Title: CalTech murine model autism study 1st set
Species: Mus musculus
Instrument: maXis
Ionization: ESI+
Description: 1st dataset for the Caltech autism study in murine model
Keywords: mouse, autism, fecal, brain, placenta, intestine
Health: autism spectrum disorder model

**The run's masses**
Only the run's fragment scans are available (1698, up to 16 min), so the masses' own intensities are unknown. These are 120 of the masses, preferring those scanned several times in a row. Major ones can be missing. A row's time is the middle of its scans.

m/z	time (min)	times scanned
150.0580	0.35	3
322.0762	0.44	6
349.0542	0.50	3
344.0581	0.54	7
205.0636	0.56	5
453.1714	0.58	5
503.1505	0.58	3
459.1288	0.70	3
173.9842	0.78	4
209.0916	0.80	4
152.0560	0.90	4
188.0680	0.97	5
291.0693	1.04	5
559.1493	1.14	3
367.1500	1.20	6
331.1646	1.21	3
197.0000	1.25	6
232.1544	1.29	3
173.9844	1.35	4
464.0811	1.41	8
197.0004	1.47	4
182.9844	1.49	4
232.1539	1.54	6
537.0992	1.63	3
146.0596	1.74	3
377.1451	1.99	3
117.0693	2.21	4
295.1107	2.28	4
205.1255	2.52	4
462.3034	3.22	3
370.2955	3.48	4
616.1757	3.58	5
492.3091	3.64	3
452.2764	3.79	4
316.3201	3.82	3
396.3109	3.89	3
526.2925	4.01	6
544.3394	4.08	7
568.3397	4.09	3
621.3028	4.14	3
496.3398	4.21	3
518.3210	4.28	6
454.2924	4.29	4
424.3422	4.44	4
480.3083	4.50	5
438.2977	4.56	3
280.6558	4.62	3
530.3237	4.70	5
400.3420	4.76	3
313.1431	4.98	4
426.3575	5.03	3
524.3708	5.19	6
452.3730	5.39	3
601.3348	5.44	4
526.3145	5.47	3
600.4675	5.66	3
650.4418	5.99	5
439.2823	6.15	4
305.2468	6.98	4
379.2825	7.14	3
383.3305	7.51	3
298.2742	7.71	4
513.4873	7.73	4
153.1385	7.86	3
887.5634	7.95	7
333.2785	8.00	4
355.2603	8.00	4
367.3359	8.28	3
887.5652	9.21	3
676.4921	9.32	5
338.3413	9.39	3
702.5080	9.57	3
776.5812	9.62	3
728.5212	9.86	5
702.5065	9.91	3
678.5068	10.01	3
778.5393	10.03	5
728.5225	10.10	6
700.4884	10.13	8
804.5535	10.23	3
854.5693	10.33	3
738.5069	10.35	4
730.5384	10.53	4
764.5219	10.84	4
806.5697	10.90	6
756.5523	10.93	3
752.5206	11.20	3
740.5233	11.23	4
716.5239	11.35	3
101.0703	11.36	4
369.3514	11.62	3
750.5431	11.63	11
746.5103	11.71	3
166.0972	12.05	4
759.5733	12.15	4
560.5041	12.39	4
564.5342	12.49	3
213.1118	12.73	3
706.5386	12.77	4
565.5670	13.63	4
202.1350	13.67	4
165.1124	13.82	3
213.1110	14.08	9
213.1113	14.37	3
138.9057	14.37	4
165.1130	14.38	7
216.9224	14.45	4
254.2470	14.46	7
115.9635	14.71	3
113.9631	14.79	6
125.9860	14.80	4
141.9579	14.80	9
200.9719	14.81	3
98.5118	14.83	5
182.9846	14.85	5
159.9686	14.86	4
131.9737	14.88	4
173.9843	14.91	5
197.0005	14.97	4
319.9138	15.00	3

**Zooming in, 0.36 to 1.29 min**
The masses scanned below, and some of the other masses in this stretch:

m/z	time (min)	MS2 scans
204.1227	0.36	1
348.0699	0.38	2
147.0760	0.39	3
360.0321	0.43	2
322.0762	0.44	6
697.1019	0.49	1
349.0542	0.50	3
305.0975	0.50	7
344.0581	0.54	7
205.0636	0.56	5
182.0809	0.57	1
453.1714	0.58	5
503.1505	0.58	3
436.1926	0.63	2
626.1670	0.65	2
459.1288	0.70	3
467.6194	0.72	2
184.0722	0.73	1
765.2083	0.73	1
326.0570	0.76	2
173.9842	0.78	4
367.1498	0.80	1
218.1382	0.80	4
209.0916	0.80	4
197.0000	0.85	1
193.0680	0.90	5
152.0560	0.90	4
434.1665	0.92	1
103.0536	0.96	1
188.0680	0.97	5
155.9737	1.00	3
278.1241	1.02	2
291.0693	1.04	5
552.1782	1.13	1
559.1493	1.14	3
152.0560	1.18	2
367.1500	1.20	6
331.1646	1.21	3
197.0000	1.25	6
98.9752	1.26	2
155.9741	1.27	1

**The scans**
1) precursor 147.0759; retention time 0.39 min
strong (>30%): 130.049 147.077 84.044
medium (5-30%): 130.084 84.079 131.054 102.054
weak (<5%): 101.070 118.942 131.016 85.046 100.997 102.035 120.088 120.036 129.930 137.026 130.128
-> Glutamine, C5H10N2O3, [M+H]+, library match (level 2). SMILES N=C(O)CCC(N)C(=O)O.
Annotated peaks: m/z 84.044 C4H6NO+ | m/z 101.070 C4H9N2O+ | m/z 102.054 C4H8NO2+ | m/z 130.049 C5H8NO3+ | m/z 147.077 precursor

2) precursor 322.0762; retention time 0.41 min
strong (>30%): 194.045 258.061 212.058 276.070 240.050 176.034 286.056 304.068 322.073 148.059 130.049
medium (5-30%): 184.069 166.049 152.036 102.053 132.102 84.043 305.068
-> Ion C11H16NO10+, likely [M+H]+ of C11H15NO10; structure open. Confidence 0.96.
Annotated peaks: m/z 130.049 C5H8NO3+ | m/z 148.059 C5H10NO4+ | m/z 166.049 C8H8NO3+ | m/z 176.034 C9H6NO3+ | m/z 194.045 C9H8NO4+ | m/z 240.050 C10H10NO6+ | m/z 276.070 C10H14NO8+ | m/z 286.056 C11H12NO8+ | m/z 322.073 precursor
Candidates for C11H15NO10 [M+H]+, with the chance of each: O=C(O)CCC(NC(=O)CC(O)(CC(=O)O)C(=O)O)C(=O)O, p=19% | O=C(O)CCC(NC(=O)C(O)(CC(=O)O)CC(=O)O)C(=O)O, p=6% | none of these, p=75%

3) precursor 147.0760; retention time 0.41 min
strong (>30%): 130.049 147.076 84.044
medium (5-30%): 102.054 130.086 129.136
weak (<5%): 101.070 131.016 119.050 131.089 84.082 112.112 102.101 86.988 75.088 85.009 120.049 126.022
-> [M+H]+ of Glutamine (C5H10N2O3); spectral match. N=C(O)CCC(N)C(=O)O No standard was run, so an isomer is possible.
Annotated peaks: m/z 84.044 C4H6NO+ | m/z 101.070 C4H9N2O+ | m/z 102.054 C4H8NO2+ | m/z 130.049 C5H8NO3+ | m/z 147.076 precursor

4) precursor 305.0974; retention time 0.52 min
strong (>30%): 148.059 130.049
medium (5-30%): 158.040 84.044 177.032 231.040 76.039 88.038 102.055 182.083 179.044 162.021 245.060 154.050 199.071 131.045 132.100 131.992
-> [M+H]+ of C11H16N2O8: spaglumic acid, CC(=O)NC(CC(=O)O)C(=O)NC(CCC(=O)O)C(=O)O, or an isomer much like it. Confidence 0.91.
Annotated peaks: m/z 76.039 C2H6NO2+ | m/z 84.044 C4H6NO+ | m/z 88.038 C3H6NO2+ | m/z 102.055 C4H8NO2+ | m/z 130.049 C5H8NO3+ | m/z 131.045 C4H7N2O3+ | m/z 131.992 C3H2NO5+ | m/z 148.059 C5H10NO4+ | m/z 154.050 C7H8NO3+ | m/z 179.044 C8H7N2O3+ | m/z 199.071 C8H11N2O4+

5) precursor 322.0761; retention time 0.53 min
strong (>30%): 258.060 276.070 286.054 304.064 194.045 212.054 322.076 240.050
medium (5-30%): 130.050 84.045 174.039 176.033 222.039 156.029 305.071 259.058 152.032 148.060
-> Composition C11H16NO10+; not identified further. Confidence 1.00.
Annotated peaks: m/z 84.045 C4H6NO+ | m/z 130.050 C5H8NO3+ | m/z 148.060 C5H10NO4+ | m/z 156.029 C6H6NO4+ | m/z 174.039 C6H8NO5+ | m/z 194.045 C9H8NO4+ | m/z 212.054 C9H10NO5+ | m/z 222.039 C10H8NO5+ | m/z 240.050 C10H10NO6+ | m/z 258.060 C10H12NO7+ | m/z 276.070 C10H14NO8+ | m/z 286.054 C11H12NO8+ | m/z 304.064 C11H14NO9+ | m/z 322.076 precursor

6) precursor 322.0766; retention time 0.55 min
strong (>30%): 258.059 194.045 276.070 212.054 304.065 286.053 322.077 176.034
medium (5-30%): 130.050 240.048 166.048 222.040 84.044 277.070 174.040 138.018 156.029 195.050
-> Composition C11H16NO10+; not identified further. Confidence 1.00.
Annotated peaks: m/z 84.044 C4H6NO+ | m/z 130.050 C5H8NO3+ | m/z 138.018 C6H4NO3+ | m/z 156.029 C6H6NO4+ | m/z 176.034 C9H6NO3+ | m/z 194.045 C9H8NO4+ | m/z 212.054 C9H10NO5+ | m/z 222.040 C10H8NO5+ | m/z 258.059 C10H12NO7+ | m/z 276.070 C10H14NO8+ | m/z 304.065 C11H14NO9+ | m/z 322.077 precursor

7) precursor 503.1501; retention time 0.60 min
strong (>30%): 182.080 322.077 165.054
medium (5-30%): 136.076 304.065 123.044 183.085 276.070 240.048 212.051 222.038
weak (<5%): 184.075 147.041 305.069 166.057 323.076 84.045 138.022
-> By mass alone: 136.076 C8H10NO+, 123.044 C7H7O2+. Commonly read as 136.076 (tyrosine immonium), though other structures fit.

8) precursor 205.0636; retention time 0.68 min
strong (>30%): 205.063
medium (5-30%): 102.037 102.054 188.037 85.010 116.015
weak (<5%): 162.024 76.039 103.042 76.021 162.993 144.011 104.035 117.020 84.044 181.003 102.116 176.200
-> Level 3: related to the [M+H]+ ion of Cys-gly, NC(CS)C(=O)NCC(=O)O, with +C2H2 (+26.0157 Da). 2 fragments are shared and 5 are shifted. That gives C7H12N2O3S ([M+H]+). Suggests C2H2 more (two carbons and a double bond). The link is tentative.
Annotated peaks: m/z 76.021 C2H6NS+ | m/z 76.039 C2H6NO2+ | m/z 85.010 C4H5S+ | m/z 102.037 C4H8NS+ | m/z 102.054 C4H8NO2+ | m/z 104.035 C3H6NO3+ | m/z 116.015 C4H6NOS+ | m/z 144.011 C5H6NO2S+ | m/z 188.037 C7H10NO3S+ | m/z 205.063 precursor

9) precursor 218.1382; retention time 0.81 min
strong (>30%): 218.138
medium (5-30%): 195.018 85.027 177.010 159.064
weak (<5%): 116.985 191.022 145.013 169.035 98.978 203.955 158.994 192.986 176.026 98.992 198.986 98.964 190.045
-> Best ion formula, uncertain: C10H20NO4+.

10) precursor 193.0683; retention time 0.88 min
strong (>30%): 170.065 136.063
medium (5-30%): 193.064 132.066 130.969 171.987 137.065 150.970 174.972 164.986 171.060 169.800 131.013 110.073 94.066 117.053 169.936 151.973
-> Unassigned.

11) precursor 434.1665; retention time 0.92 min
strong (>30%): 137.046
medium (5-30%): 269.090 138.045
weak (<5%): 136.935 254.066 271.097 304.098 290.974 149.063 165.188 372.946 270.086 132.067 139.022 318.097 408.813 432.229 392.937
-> Unassigned.

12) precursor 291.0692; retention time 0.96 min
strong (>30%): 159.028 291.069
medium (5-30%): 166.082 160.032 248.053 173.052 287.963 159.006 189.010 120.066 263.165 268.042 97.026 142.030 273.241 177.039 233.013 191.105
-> [M+Na]+ of C10H12N4O5; best candidate, uncertain: Inosine, O=c1nc[nH]c2c1ncn2C1OC(CO)C(O)C1O. Confidence 0.69. Likely class: Purine nucleosides. A better scan would help confirm this.
Annotated peaks: m/z 97.026 C3H6NaO2+ | m/z 120.066 C4H10NO3+ | m/z 159.028 C5H4N4NaO+ | m/z 291.069 precursor
Candidates for C10H12N4O5 [M+Na]+, with the chance of each: Inosine, O=c1nc[nH]c2c1ncn2C1OC(CO)C(O)C1O, p=69% | Allopurinol riboside, OCC1OC(n2ncc3c(O)ncnc32)C(O)C1O, p=4% | none of these, p=27%

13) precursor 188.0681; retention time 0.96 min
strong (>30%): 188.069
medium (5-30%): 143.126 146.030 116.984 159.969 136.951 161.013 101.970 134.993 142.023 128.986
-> Composition C9H11NNaO2+; not identified further. This ion alone may not settle the call.

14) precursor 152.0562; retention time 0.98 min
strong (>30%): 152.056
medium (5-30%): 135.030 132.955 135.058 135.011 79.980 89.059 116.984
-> Best ion formula, uncertain: C5H6N5O+.

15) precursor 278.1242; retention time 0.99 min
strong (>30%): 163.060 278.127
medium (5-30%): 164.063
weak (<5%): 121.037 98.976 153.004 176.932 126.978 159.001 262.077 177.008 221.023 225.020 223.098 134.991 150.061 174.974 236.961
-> C12H15N5O3, seen as [M+H]+; assigned to Queuine, Nc1nc2[nH]cc(CNC3C=CC(O)C3O)c2c(=O)[nH]1. Confidence 1.00.
Annotated peaks: m/z 163.060 C7H7N4O+ from *Cc1c[nH]c2nc(N)[nH]c(=O)c12 | m/z 278.127 precursor
Candidates for C12H15N5O3 [M+H]+, with the chance of each: Queuine, Nc1nc2[nH]cc(CNC3C=CC(O)C3O)c2c(=O)[nH]1, p=100% | none of these, p=0%

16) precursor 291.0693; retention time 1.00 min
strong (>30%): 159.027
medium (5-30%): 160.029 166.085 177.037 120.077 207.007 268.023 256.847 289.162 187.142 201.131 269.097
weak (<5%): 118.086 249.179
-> [M+Na]+ of C10H12N4O5; best candidate, uncertain: Inosine, O=c1nc[nH]c2c1ncn2C1OC(CO)C(O)C1O. A better scan would help confirm this. Confidence 0.69.
Annotated peaks: m/z 159.027 C5H4N4NaO+ | m/z 166.085 C7H10N4O+• | m/z 177.037 C5H6N4NaO2+
Candidates for C10H12N4O5 [M+Na]+, with the chance of each: Inosine, O=c1nc[nH]c2c1ncn2C1OC(CO)C(O)C1O, p=69% | Allopurinol riboside, OCC1OC(n2ncc3c(O)ncnc32)C(O)C1O, p=4% | none of these, p=27%

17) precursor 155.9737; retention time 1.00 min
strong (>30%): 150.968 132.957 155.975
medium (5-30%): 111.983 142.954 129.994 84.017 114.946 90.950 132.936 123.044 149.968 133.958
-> Reads as inorganic or metal-containing ion. Confidence 0.80.

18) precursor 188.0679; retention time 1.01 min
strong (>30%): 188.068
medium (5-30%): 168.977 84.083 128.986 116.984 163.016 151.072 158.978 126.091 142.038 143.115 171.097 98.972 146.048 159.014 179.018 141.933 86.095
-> Composition C9H11NNaO2+; not identified further. This ion alone may not settle the call.

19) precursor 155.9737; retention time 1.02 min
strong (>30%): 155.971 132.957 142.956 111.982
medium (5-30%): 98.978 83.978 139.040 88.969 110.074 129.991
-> Reads as inorganic or metal-containing ion. Confidence 0.65.

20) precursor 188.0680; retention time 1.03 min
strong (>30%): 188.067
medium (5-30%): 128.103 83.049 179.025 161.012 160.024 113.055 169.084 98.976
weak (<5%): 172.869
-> Composition C9H11NNaO2+; not identified further. This ion alone may not settle the call.

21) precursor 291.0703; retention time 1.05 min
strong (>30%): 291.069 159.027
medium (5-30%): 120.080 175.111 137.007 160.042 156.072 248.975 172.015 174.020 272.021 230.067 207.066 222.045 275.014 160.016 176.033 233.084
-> [M+Na]+ of C10H12N4O5; best candidate, uncertain: Inosine, O=c1nc[nH]c2c1ncn2C1OC(CO)C(O)C1O. A better scan would help confirm this. Confidence 0.69.
Annotated peaks: m/z 120.080 C8H10N+ | m/z 291.069 precursor
Candidates for C10H12N4O5 [M+Na]+, with the chance of each: Inosine, O=c1nc[nH]c2c1ncn2C1OC(CO)C(O)C1O, p=69% | Allopurinol riboside, OCC1OC(n2ncc3c(O)ncnc32)C(O)C1O, p=4% | none of these, p=27%

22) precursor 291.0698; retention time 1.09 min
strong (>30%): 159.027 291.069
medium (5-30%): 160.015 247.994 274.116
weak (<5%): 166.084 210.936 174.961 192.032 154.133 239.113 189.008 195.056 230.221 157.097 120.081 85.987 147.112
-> [M+Na]+ of C10H12N4O5; best candidate, uncertain: Inosine, O=c1nc[nH]c2c1ncn2C1OC(CO)C(O)C1O. A better scan would help confirm this. Confidence 0.69.
Annotated peaks: m/z 159.027 C5H4N4NaO+ | m/z 291.069 precursor
Candidates for C10H12N4O5 [M+Na]+, with the chance of each: Inosine, O=c1nc[nH]c2c1ncn2C1OC(CO)C(O)C1O, p=69% | Allopurinol riboside, OCC1OC(n2ncc3c(O)ncnc32)C(O)C1O, p=4% | none of these, p=27%

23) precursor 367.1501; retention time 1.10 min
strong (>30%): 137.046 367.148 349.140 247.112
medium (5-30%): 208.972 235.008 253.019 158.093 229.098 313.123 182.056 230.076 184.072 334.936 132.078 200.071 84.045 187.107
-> Composition C17H23N2O7+; not identified further. A better scan would help confirm this.

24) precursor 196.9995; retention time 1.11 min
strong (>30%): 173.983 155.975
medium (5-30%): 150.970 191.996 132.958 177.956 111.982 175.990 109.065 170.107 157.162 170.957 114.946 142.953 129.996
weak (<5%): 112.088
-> Reads as inorganic or metal-containing ion. Confidence 0.80.

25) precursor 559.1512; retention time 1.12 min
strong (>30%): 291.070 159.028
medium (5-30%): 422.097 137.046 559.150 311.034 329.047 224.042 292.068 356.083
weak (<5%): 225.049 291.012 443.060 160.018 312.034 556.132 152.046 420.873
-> Composition C20H24N8NaO10+; not identified further. Confidence 0.96.
Annotated peaks: m/z 137.046 C5H5N4O+ | m/z 224.042 C10H7N3NaO2+ | m/z 225.049 C8H6N6NaO+ | m/z 422.097 C19H14N6O6+• | m/z 559.150 precursor

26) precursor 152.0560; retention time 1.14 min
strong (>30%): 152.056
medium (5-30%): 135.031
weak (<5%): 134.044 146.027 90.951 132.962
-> Composition C5H6N5O+; not identified further. A better scan would help confirm this. Confidence 0.94.
Annotated peaks: m/z 135.031 C5H3N4O+ | m/z 152.056 precursor

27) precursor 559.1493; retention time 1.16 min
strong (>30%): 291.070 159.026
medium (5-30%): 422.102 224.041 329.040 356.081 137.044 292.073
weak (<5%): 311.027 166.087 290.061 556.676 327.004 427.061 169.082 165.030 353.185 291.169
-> Composition C20H24N8NaO10+; not identified further. A better scan would help confirm this. Confidence 0.94.
Annotated peaks: m/z 224.041 C7H6N5O4+ | m/z 356.081 C10H15N5NaO8+ | m/z 422.102 C13H17N7NaO8+

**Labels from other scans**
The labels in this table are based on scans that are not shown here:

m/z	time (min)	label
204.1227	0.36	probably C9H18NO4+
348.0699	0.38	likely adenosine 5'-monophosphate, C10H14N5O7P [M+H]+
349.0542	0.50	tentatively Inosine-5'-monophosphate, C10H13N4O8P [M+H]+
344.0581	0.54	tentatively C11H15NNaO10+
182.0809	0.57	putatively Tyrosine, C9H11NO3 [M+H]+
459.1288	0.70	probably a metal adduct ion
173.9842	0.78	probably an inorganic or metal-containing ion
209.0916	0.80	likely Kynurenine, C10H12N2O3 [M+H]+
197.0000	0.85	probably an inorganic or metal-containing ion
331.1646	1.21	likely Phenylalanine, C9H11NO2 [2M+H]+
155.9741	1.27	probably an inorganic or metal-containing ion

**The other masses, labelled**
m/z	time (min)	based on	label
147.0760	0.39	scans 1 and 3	putatively Glutamine, C5H10N2O3 [M+H]+
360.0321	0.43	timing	probably [M+K]+ of the molecule that gives 322.0762 (C11H15NO10)
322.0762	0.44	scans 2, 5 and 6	probably C11H15NO10 [M+H]+
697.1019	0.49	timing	probably [2M+H]+ of the molecule that gives 349.0542 (tentatively Inosine-5'-monophosphate)
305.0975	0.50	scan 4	spaglumic acid or an isomer, C11H16N2O8 [M+H]+
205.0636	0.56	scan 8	probably C7H12N2O3S [M+H]+
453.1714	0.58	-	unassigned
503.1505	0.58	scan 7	unassigned
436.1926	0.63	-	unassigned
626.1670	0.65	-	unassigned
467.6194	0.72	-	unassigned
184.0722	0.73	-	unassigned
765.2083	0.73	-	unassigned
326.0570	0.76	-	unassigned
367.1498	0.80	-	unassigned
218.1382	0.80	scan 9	tentatively C10H20NO4+
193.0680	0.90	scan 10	unassigned
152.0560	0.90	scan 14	tentatively C5H6N5O+
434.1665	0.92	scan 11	unassigned
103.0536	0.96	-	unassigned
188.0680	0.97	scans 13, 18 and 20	probably C9H11NNaO2+
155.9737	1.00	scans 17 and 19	probably an inorganic or metal-containing ion
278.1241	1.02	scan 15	Queuine, C12H15N5O3 [M+H]+
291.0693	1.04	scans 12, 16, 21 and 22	tentatively Inosine, C10H12N4O5 [M+Na]+
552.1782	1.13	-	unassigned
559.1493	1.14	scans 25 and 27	C20H24N8NaO10+
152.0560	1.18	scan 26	probably C5H6N5O+
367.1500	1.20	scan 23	probably C17H23N2O7+
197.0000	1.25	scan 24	probably an inorganic or metal-containing ion
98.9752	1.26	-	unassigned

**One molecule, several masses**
- At 0.44 min, 2 masses probably come from one molecule, C11H15NO10: 322.0762 [M+H]+ and 360.0321 [M+K]+.
- At 0.50 min, 2 masses probably come from one molecule, tentatively Inosine-5'-monophosphate (C10H13N4O8P): 349.0542 [M+H]+ and 697.1019 [2M+H]+.